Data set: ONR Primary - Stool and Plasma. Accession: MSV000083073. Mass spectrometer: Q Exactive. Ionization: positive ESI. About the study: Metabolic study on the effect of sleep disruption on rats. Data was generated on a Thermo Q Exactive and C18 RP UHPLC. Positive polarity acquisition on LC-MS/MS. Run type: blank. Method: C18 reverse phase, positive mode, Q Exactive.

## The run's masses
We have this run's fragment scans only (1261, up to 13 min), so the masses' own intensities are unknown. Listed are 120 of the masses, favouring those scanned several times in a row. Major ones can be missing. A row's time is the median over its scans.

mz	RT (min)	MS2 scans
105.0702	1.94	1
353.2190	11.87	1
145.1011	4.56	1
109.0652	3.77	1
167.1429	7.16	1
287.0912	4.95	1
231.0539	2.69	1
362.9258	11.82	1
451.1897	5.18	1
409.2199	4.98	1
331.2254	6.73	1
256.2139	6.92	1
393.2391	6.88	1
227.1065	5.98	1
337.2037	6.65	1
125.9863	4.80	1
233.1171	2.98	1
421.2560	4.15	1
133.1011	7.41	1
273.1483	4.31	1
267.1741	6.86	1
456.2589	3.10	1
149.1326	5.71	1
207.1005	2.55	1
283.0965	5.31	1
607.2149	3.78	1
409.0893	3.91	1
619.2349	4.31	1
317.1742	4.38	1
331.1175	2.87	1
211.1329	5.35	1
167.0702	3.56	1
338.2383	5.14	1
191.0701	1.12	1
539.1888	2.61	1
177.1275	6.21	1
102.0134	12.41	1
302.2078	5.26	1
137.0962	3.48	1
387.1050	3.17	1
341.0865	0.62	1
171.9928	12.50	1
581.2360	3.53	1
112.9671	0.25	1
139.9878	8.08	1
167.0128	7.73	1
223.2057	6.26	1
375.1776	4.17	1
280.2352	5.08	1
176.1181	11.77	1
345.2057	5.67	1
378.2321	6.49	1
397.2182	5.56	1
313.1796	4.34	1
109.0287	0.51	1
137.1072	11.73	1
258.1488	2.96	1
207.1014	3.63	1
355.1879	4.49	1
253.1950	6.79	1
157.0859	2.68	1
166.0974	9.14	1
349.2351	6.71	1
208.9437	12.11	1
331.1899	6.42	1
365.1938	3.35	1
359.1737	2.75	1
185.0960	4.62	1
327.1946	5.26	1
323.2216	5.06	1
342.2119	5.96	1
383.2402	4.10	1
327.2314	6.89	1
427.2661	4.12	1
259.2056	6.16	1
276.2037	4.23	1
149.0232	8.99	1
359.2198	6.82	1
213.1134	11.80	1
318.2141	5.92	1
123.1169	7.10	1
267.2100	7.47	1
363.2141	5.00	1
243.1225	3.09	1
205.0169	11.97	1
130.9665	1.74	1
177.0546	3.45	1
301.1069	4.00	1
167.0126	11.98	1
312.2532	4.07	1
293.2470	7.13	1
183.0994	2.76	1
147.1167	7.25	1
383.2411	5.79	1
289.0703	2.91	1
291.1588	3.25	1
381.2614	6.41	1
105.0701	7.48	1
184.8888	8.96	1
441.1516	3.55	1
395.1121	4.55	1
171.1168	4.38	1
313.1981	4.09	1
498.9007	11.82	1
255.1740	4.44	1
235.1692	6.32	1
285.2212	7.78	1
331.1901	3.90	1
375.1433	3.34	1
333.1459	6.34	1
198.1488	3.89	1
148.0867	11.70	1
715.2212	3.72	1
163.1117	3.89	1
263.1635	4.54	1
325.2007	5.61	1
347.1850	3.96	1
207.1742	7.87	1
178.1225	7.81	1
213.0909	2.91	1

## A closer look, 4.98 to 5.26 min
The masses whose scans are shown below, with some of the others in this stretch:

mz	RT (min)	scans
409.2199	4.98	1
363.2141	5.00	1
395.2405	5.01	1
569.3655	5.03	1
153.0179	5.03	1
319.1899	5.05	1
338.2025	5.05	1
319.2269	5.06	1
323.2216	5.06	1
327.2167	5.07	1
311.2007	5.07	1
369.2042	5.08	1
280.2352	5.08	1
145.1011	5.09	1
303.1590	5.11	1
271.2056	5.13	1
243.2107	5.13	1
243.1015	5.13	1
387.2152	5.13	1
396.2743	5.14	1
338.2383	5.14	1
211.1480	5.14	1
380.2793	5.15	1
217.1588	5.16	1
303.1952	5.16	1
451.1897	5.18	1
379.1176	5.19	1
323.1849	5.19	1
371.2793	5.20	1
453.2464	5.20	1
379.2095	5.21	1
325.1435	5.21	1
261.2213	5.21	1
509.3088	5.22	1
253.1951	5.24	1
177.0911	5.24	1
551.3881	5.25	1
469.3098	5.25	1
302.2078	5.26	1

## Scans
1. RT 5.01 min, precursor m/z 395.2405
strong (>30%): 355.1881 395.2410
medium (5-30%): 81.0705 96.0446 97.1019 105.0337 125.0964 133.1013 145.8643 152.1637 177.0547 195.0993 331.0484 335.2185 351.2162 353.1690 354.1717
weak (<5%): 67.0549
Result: Small ions: 133.1013 C10H13+, 125.0964 C8H13O+, 97.1019 C7H13+, 96.0446 C5H6NO+, 81.0705 C6H9+, 67.0549 C5H7+.

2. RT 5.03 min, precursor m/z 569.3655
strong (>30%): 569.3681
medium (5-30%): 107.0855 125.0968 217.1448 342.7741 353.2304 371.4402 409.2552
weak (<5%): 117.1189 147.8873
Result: Small ions: 125.0968 C8H13O+, 107.0855 C8H11+.

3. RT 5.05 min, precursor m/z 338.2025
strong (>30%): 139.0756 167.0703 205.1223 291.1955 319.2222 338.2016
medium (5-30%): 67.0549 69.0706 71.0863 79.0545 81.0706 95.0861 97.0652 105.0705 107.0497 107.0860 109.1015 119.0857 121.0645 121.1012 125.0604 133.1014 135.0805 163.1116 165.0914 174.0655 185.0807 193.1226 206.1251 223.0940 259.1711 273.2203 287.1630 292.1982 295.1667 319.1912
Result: Neutral losses: CH2O2 to 292.1982. Small ions: 135.0805 C9H11O+, 133.1014 C10H13+, 125.0604 C7H9O2+, 121.1012 C9H13+, 119.0857 C9H11+, 109.1015 C8H13+, 107.0860 C8H11+, 107.0497 C7H7O+, 105.0705 C8H9+, 97.0652 C6H9O+, 95.0861 C7H11+, 81.0706 C6H9+, 79.0545 C6H7+, 71.0863 C5H11+, 69.0706 C5H9+, 67.0549 C5H7+.

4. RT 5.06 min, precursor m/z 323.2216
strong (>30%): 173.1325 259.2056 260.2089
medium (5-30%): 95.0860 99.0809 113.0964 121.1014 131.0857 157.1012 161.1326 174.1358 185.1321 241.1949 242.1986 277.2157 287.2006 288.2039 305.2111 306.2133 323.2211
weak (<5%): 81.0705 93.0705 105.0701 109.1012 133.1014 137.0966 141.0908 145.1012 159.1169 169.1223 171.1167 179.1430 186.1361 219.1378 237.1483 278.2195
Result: Ion C19H31O4+, likely [M+H]+ of C19H30O4; structure open.
Annotated peaks:
- m/z 93.0705 C7H9+
- m/z 95.0860 C7H11+
- m/z 99.0809 C6H11O+
- m/z 113.0964 C7H13O+
- m/z 121.1014 C9H13+
- m/z 131.0857 C10H11+
- m/z 157.1012 C12H13+
- m/z 161.1326 C12H17+
- m/z 173.1325 C13H17+
- m/z 241.1949 C18H25+
- m/z 259.2056 C18H27O+ (CH2O2 + H2O lost)
- m/z 287.2006 C19H27O2+ (2 H2O lost)
- m/z 305.2111 C19H29O3+ (H2O lost)
- m/z 323.2211 precursor

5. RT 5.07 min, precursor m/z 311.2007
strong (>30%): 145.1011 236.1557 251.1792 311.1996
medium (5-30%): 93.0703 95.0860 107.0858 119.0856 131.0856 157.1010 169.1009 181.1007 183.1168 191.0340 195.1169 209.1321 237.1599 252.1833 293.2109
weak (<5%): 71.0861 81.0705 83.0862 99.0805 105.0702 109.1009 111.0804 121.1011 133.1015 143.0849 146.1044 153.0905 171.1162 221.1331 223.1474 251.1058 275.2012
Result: The ion is C21H27O2+.
Chance of each structure:
- Methyl 7,15-dihydroxydehydroabietate, COC(=O)C1(C)CCCC2(C)c3ccc(C(C)(C)O)cc3C(O)CC12 as [M+H-2H2O]+ 0.20
- COC(=O)C1(C)CCCC2(C)C1=CC(O)c1cc(C(C)C)ccc12 as [M+H-H2O]+ 0.17
- something else 0.63
Annotated peaks:
- m/z 81.0705 C6H9+
- m/z 83.0862 C6H11+
- m/z 93.0703 C7H9+
- m/z 95.0860 C7H11+
- m/z 105.0702 C8H9+
- m/z 107.0858 C8H11+
- m/z 119.0856 C9H11+
- m/z 131.0856 C10H11+
- m/z 133.1015 C10H13+
- m/z 145.1011 C11H13+
- m/z 153.0905 C9H13O2+
- m/z 157.1010 C12H13+
- m/z 169.1009 C13H13+
- m/z 181.1007 C14H13+
- m/z 183.1168 C14H15+
- m/z 195.1169 C15H15+
- m/z 209.1321 C16H17+
- m/z 221.1331 C17H17+ (C4H10O2 lost)
- m/z 236.1557 C18H20+•
- m/z 251.1792 C19H23+ (C2H4O2 lost)
- m/z 311.1996 precursor

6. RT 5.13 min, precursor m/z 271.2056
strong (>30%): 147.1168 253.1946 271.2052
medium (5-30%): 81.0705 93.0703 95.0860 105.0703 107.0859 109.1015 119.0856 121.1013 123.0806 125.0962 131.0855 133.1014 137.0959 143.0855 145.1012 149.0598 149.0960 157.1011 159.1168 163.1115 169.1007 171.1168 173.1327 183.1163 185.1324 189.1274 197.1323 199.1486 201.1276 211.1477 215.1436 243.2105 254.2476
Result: The ion is C19H27O+.
Annotated peaks:
- m/z 81.0705 C6H9+
- m/z 93.0703 C7H9+
- m/z 95.0860 C7H11+
- m/z 105.0703 C8H9+
- m/z 107.0859 C8H11+
- m/z 109.1015 C8H13+
- m/z 119.0856 C9H11+
- m/z 121.1013 C9H13+
- m/z 123.0806 C8H11O+
- m/z 125.0962 C8H13O+
- m/z 131.0855 C10H11+
- m/z 133.1014 C10H13+
- m/z 137.0959 C9H13O+
- m/z 143.0855 C11H11+
- m/z 145.1012 C11H13+
- m/z 147.1168 C11H15+
- m/z 149.0960 C10H13O+
- m/z 157.1011 C12H13+
- m/z 159.1168 C12H15+
- m/z 163.1115 C11H15O+
- m/z 169.1007 C13H13+
- m/z 171.1168 C13H15+
- m/z 173.1327 C13H17+ (C6H10O lost)
- m/z 185.1324 C14H17+ (C5H10O lost)
- m/z 189.1274 C13H17O+ (C6H10 lost)
- m/z 197.1323 C15H17+ (C4H10O lost)
- m/z 199.1486 C15H19+ (C4H8O lost)
- m/z 201.1276 C14H17O+ (C5H10 lost)
- m/z 211.1477 C16H19+ (C3H8O lost)
- m/z 215.1436 C15H19O+ (C4H8 lost)
- m/z 243.2105 C18H27+ (CO lost)
- m/z 271.2052 precursor

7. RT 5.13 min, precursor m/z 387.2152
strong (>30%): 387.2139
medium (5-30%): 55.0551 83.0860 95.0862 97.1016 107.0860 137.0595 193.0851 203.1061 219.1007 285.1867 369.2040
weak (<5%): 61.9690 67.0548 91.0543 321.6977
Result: Small ions: 107.0860 C8H11+, 97.1016 C7H13+, 95.0862 C7H11+, 91.0543 C7H7+, 83.0860 C6H11+, 67.0548 C5H7+.

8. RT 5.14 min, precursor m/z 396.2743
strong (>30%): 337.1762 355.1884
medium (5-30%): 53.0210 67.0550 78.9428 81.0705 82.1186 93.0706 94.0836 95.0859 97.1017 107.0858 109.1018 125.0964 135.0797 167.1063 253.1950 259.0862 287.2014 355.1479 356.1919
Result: Best ion formula, uncertain: C22H38NO5+. Some main peaks are unassigned, so the spectrum may be mixed.

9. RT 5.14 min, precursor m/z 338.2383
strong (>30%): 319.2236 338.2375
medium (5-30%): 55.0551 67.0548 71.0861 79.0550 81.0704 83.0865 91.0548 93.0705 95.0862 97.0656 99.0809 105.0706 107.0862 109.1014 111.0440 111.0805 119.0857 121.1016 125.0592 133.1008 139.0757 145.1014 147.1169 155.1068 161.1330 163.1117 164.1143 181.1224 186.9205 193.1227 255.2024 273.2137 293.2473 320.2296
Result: Small ions: 121.1016 C9H13+, 119.0857 C9H11+, 111.0805 C7H11O+, 111.0440 C6H7O2+, 109.1014 C8H13+, 107.0862 C8H11+, 105.0706 C8H9+, 99.0809 C6H11O+, 97.0656 C6H9O+, 95.0862 C7H11+, 93.0705 C7H9+, 91.0548 C7H7+, 81.0704 C6H9+, 71.0861 C5H11+, 67.0548 C5H7+.

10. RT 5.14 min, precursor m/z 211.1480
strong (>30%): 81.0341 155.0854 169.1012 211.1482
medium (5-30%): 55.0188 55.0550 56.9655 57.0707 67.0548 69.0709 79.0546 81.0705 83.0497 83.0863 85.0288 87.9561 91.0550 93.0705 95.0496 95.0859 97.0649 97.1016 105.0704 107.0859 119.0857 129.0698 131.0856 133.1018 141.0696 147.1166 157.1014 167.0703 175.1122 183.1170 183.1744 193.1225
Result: The ion is C16H19+.
Annotated peaks:
- m/z 55.0550 C4H7+
- m/z 57.0707 C4H9+
- m/z 67.0548 C5H7+
- m/z 69.0709 C5H9+
- m/z 79.0546 C6H7+
- m/z 81.0705 C6H9+
- m/z 83.0863 C6H11+
- m/z 91.0550 C7H7+
- m/z 93.0705 C7H9+
- m/z 95.0859 C7H11+
- m/z 97.1016 C7H13+
- m/z 105.0704 C8H9+
- m/z 107.0859 C8H11+
- m/z 119.0857 C9H11+ (C7H8 lost)
- m/z 129.0698 C10H9+ (C6H10 lost)
- m/z 131.0856 C10H11+ (C6H8 lost)
- m/z 133.1018 C10H13+ (C6H6 lost)
- m/z 141.0696 C11H9+ (C5H10 lost)
- m/z 147.1166 C11H15+ (C5H4 lost)
- m/z 155.0854 C12H11+ (C4H8 lost)
- m/z 157.1014 C12H13+ (C4H6 lost)
- m/z 169.1012 C13H13+ (C3H6 lost)
- m/z 183.1170 C14H15+ (C2H4 lost)
- m/z 211.1482 precursor

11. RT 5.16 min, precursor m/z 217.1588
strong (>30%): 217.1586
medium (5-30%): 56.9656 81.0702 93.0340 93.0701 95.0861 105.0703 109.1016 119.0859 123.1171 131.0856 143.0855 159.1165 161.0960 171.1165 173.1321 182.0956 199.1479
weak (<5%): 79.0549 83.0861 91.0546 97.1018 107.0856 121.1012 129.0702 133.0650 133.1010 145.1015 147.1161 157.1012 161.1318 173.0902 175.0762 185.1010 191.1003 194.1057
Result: The ion is C15H21O+.
Annotated peaks:
- m/z 79.0549 C6H7+
- m/z 81.0702 C6H9+
- m/z 83.0861 C6H11+
- m/z 91.0546 C7H7+
- m/z 93.0340 C6H5O+
- m/z 93.0701 C7H9+
- m/z 95.0861 C7H11+
- m/z 97.1018 C7H13+
- m/z 105.0703 C8H9+
- m/z 107.0856 C8H11+
- m/z 109.1016 C8H13+
- m/z 119.0859 C9H11+ (C6H10O lost)
- m/z 121.1012 C9H13+ (C6H8O lost)
- m/z 123.1171 C9H15+ (C6H6O lost)
- m/z 129.0702 C10H9+ (C5H12O lost)
- m/z 131.0856 C10H11+ (C5H10O lost)
- m/z 133.0650 C9H9O+ (C6H12 lost)
- m/z 133.1010 C10H13+ (C5H8O lost)
- m/z 143.0855 C11H11+ (C4H10O lost)
- m/z 145.1015 C11H13+ (C4H8O lost)
- m/z 157.1012 C12H13+ (C3H8O lost)
- m/z 159.1165 C12H15+ (C3H6O lost)
- m/z 161.0960 C11H13O+ (C4H8 lost)
- m/z 171.1165 C13H15+ (C2H6O lost)
- m/z 173.1321 C13H17+ (C2H4O lost)
- m/z 199.1479 C15H19+ (H2O lost)
- m/z 217.1586 precursor

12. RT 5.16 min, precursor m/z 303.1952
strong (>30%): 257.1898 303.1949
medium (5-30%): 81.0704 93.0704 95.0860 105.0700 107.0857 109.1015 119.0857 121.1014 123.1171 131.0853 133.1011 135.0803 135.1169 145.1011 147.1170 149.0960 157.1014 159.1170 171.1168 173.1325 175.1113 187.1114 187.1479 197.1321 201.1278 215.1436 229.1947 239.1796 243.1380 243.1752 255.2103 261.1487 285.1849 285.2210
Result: The ion is C19H27O3+.
Chance of each structure for C19H26O3 [M+H]+:
- CC1(C(=O)O)CCCC2(C)C3=CCC4CC3(CCC12)CC4=O 0.24
- C=C1CC23CC1CC(=O)C2C1(C)CCCC(C)(C(=O)O)C1C3 (in silico) 0.04
- something else 0.72
Annotated peaks:
- m/z 81.0704 C6H9+
- m/z 93.0704 C7H9+
- m/z 95.0860 C7H11+
- m/z 105.0700 C8H9+
- m/z 107.0857 C8H11+
- m/z 109.1015 C8H13+
- m/z 119.0857 C9H11+
- m/z 121.1014 C9H13+
- m/z 123.1171 C9H15+
- m/z 131.0853 C10H11+
- m/z 133.1011 C10H13+
- m/z 135.0803 C9H11O+
- m/z 135.1169 C10H15+
- m/z 145.1011 C11H13+
- m/z 147.1170 C11H15+
- m/z 149.0960 C10H13O+
- m/z 157.1014 C12H13+
- m/z 159.1170 C12H15+
- m/z 171.1168 C13H15+
- m/z 173.1325 C13H17+
- m/z 175.1113 C12H15O+
- m/z 187.1114 C13H15O+
- m/z 187.1479 C14H19+
- m/z 197.1321 C15H17+
- m/z 201.1278 C14H17O+
- m/z 215.1436 C15H19O+ (C4H8O2 lost)
- m/z 229.1947 C17H25+ (C2H2O3 lost)
- m/z 239.1796 C18H23+ (CH2O2 + H2O lost)
- m/z 243.1380 C16H19O2+ (C3H8O lost)
- m/z 243.1752 C17H23O+ (C2H4O2 lost)
- m/z 257.1898 C18H25O+ (CH2O2 lost)
- m/z 261.1487 C16H21O3+ (C3H6 lost)
- m/z 285.1849 C19H25O2+ (H2O lost)
- m/z 303.1949 precursor

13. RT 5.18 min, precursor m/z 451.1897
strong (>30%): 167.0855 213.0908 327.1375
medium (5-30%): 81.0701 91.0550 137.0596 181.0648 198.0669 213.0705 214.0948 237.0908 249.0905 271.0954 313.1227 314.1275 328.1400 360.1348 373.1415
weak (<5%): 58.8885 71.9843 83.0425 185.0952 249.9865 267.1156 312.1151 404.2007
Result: Small ions: 91.0550 C7H7+, 81.0701 C6H9+. Candidate ion formulas, none certain: C22H31N2O6S+ 0.37.

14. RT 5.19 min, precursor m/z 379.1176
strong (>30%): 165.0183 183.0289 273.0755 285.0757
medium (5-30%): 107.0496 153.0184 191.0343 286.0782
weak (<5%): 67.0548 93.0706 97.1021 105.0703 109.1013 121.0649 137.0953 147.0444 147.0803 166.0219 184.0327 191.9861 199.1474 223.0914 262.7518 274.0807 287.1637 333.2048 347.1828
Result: The ion is C22H19O6+. Class: Diarylheptanoids.
Annotated peaks:
- m/z 107.0496 C7H7O+
- m/z 121.0649 C8H9O+
- m/z 153.0184 C7H5O4+
- m/z 165.0183 C8H5O4+
- m/z 183.0289 C8H7O5+
- m/z 191.0343 C10H7O4+
- m/z 273.0755 C15H13O5+
- m/z 285.0757 C16H13O5+ (C6H6O lost)

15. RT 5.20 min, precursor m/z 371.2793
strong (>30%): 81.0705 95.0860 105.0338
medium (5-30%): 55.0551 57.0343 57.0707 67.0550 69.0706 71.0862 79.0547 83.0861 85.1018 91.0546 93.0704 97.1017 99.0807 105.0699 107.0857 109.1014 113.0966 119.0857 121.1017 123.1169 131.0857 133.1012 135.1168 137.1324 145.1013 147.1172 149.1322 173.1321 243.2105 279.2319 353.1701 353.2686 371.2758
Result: Ion C21H39O5+, likely [M+H]+ of C21H38O5; structure open.
Annotated peaks:
- m/z 55.0551 C4H7+
- m/z 57.0343 C3H5O+
- m/z 57.0707 C4H9+
- m/z 67.0550 C5H7+
- m/z 69.0706 C5H9+
- m/z 71.0862 C5H11+
- m/z 79.0547 C6H7+
- m/z 81.0705 C6H9+
- m/z 83.0861 C6H11+
- m/z 85.1018 C6H13+
- m/z 91.0546 C7H7+
- m/z 93.0704 C7H9+
- m/z 95.0860 C7H11+
- m/z 97.1017 C7H13+
- m/z 99.0807 C6H11O+
- m/z 105.0338 C7H5O+
- m/z 105.0699 C8H9+
- m/z 107.0857 C8H11+
- m/z 109.1014 C8H13+
- m/z 113.0966 C7H13O+
- m/z 119.0857 C9H11+
- m/z 121.1017 C9H13+
- m/z 123.1169 C9H15+
- m/z 131.0857 C10H11+
- m/z 133.1012 C10H13+
- m/z 135.1168 C10H15+
- m/z 137.1324 C10H17+
- m/z 145.1013 C11H13+
- m/z 147.1172 C11H15+
- m/z 149.1322 C11H17+
- m/z 173.1321 C13H17+
- m/z 243.2105 C18H27+
- m/z 279.2319 C18H31O2+ (C3H8O3 lost)
- m/z 353.2686 C21H37O4+ (H2O lost)
- m/z 371.2758 precursor

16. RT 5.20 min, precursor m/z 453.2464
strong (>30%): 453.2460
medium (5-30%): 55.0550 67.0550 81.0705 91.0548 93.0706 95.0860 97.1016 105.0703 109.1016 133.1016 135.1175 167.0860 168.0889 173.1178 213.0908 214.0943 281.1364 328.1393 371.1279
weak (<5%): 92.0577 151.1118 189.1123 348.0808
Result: Small ions: 173.1178 C9H17O3+, 151.1118 C10H15O+, 135.1175 C10H15+, 133.1016 C10H13+, 109.1016 C8H13+, 105.0703 C8H9+, 97.1016 C7H13+, 95.0860 C7H11+, 93.0706 C7H9+, 91.0548 C7H7+, 81.0705 C6H9+.

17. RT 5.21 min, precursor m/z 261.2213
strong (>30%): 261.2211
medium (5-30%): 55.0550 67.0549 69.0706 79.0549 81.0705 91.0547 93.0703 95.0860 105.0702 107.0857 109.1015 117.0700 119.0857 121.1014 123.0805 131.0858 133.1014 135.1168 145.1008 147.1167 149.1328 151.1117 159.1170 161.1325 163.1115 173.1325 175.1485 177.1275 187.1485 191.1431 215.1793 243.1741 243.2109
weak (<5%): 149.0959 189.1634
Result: The ion is C18H29O+.
Annotated peaks:
- m/z 55.0550 C4H7+
- m/z 67.0549 C5H7+
- m/z 69.0706 C5H9+
- m/z 79.0549 C6H7+
- m/z 81.0705 C6H9+
- m/z 91.0547 C7H7+
- m/z 93.0703 C7H9+
- m/z 95.0860 C7H11+
- m/z 105.0702 C8H9+
- m/z 107.0857 C8H11+
- m/z 109.1015 C8H13+
- m/z 117.0700 C9H9+
- m/z 119.0857 C9H11+
- m/z 121.1014 C9H13+
- m/z 123.0805 C8H11O+
- m/z 131.0858 C10H11+
- m/z 133.1014 C10H13+
- m/z 135.1168 C10H15+
- m/z 145.1008 C11H13+
- m/z 147.1167 C11H15+
- m/z 149.0959 C10H13O+
- m/z 149.1328 C11H17+
- m/z 151.1117 C10H15O+
- m/z 159.1170 C12H15+
- m/z 161.1325 C12H17+
- m/z 163.1115 C11H15O+ (C7H14 lost)
- m/z 173.1325 C13H17+ (C5H12O lost)
- m/z 175.1485 C13H19+ (C5H10O lost)
- m/z 177.1275 C12H17O+ (C6H12 lost)
- m/z 187.1485 C14H19+ (C4H10O lost)
- m/z 189.1634 C14H21+ (C4H8O lost)
- m/z 191.1431 C13H19O+ (C5H10 lost)
- m/z 215.1793 C16H23+ (C2H6O lost)
- m/z 243.2109 C18H27+ (H2O lost)
- m/z 261.2211 precursor

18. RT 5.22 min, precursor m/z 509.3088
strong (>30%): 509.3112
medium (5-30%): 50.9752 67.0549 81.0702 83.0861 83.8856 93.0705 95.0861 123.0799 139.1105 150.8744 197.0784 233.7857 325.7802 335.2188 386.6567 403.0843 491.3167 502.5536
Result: Best ion formula, uncertain: C26H46NaO8+.

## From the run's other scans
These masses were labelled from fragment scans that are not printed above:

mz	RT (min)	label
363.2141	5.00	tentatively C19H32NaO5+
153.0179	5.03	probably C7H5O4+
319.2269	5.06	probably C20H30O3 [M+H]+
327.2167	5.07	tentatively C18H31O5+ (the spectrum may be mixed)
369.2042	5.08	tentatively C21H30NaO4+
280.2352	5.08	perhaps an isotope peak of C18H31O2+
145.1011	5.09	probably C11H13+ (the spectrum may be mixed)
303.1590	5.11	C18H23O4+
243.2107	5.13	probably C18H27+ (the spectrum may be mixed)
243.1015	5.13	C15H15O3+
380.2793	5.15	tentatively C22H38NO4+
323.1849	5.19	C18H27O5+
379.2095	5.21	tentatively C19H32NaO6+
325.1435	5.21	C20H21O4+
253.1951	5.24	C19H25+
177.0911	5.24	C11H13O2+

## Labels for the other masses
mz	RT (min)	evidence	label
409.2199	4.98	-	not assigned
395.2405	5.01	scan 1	not assigned
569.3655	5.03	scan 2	not assigned
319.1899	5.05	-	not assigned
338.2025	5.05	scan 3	not assigned
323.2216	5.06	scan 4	probably C19H30O4 [M+H]+
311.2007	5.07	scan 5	C21H27O2+
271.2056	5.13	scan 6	C19H27O+
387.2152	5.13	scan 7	not assigned
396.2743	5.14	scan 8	tentatively C22H38NO5+ (the spectrum may be mixed)
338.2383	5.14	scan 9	not assigned
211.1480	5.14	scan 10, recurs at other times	C16H19+ (perhaps background, or a peak's tail)
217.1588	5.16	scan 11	C15H21O+
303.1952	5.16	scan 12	C19H27O3+
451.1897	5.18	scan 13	not assigned
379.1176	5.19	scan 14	C22H19O6+
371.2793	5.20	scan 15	probably C21H38O5 [M+H]+
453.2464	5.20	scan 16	not assigned
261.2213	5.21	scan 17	C18H29O+
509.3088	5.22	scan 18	tentatively C26H46NaO8+
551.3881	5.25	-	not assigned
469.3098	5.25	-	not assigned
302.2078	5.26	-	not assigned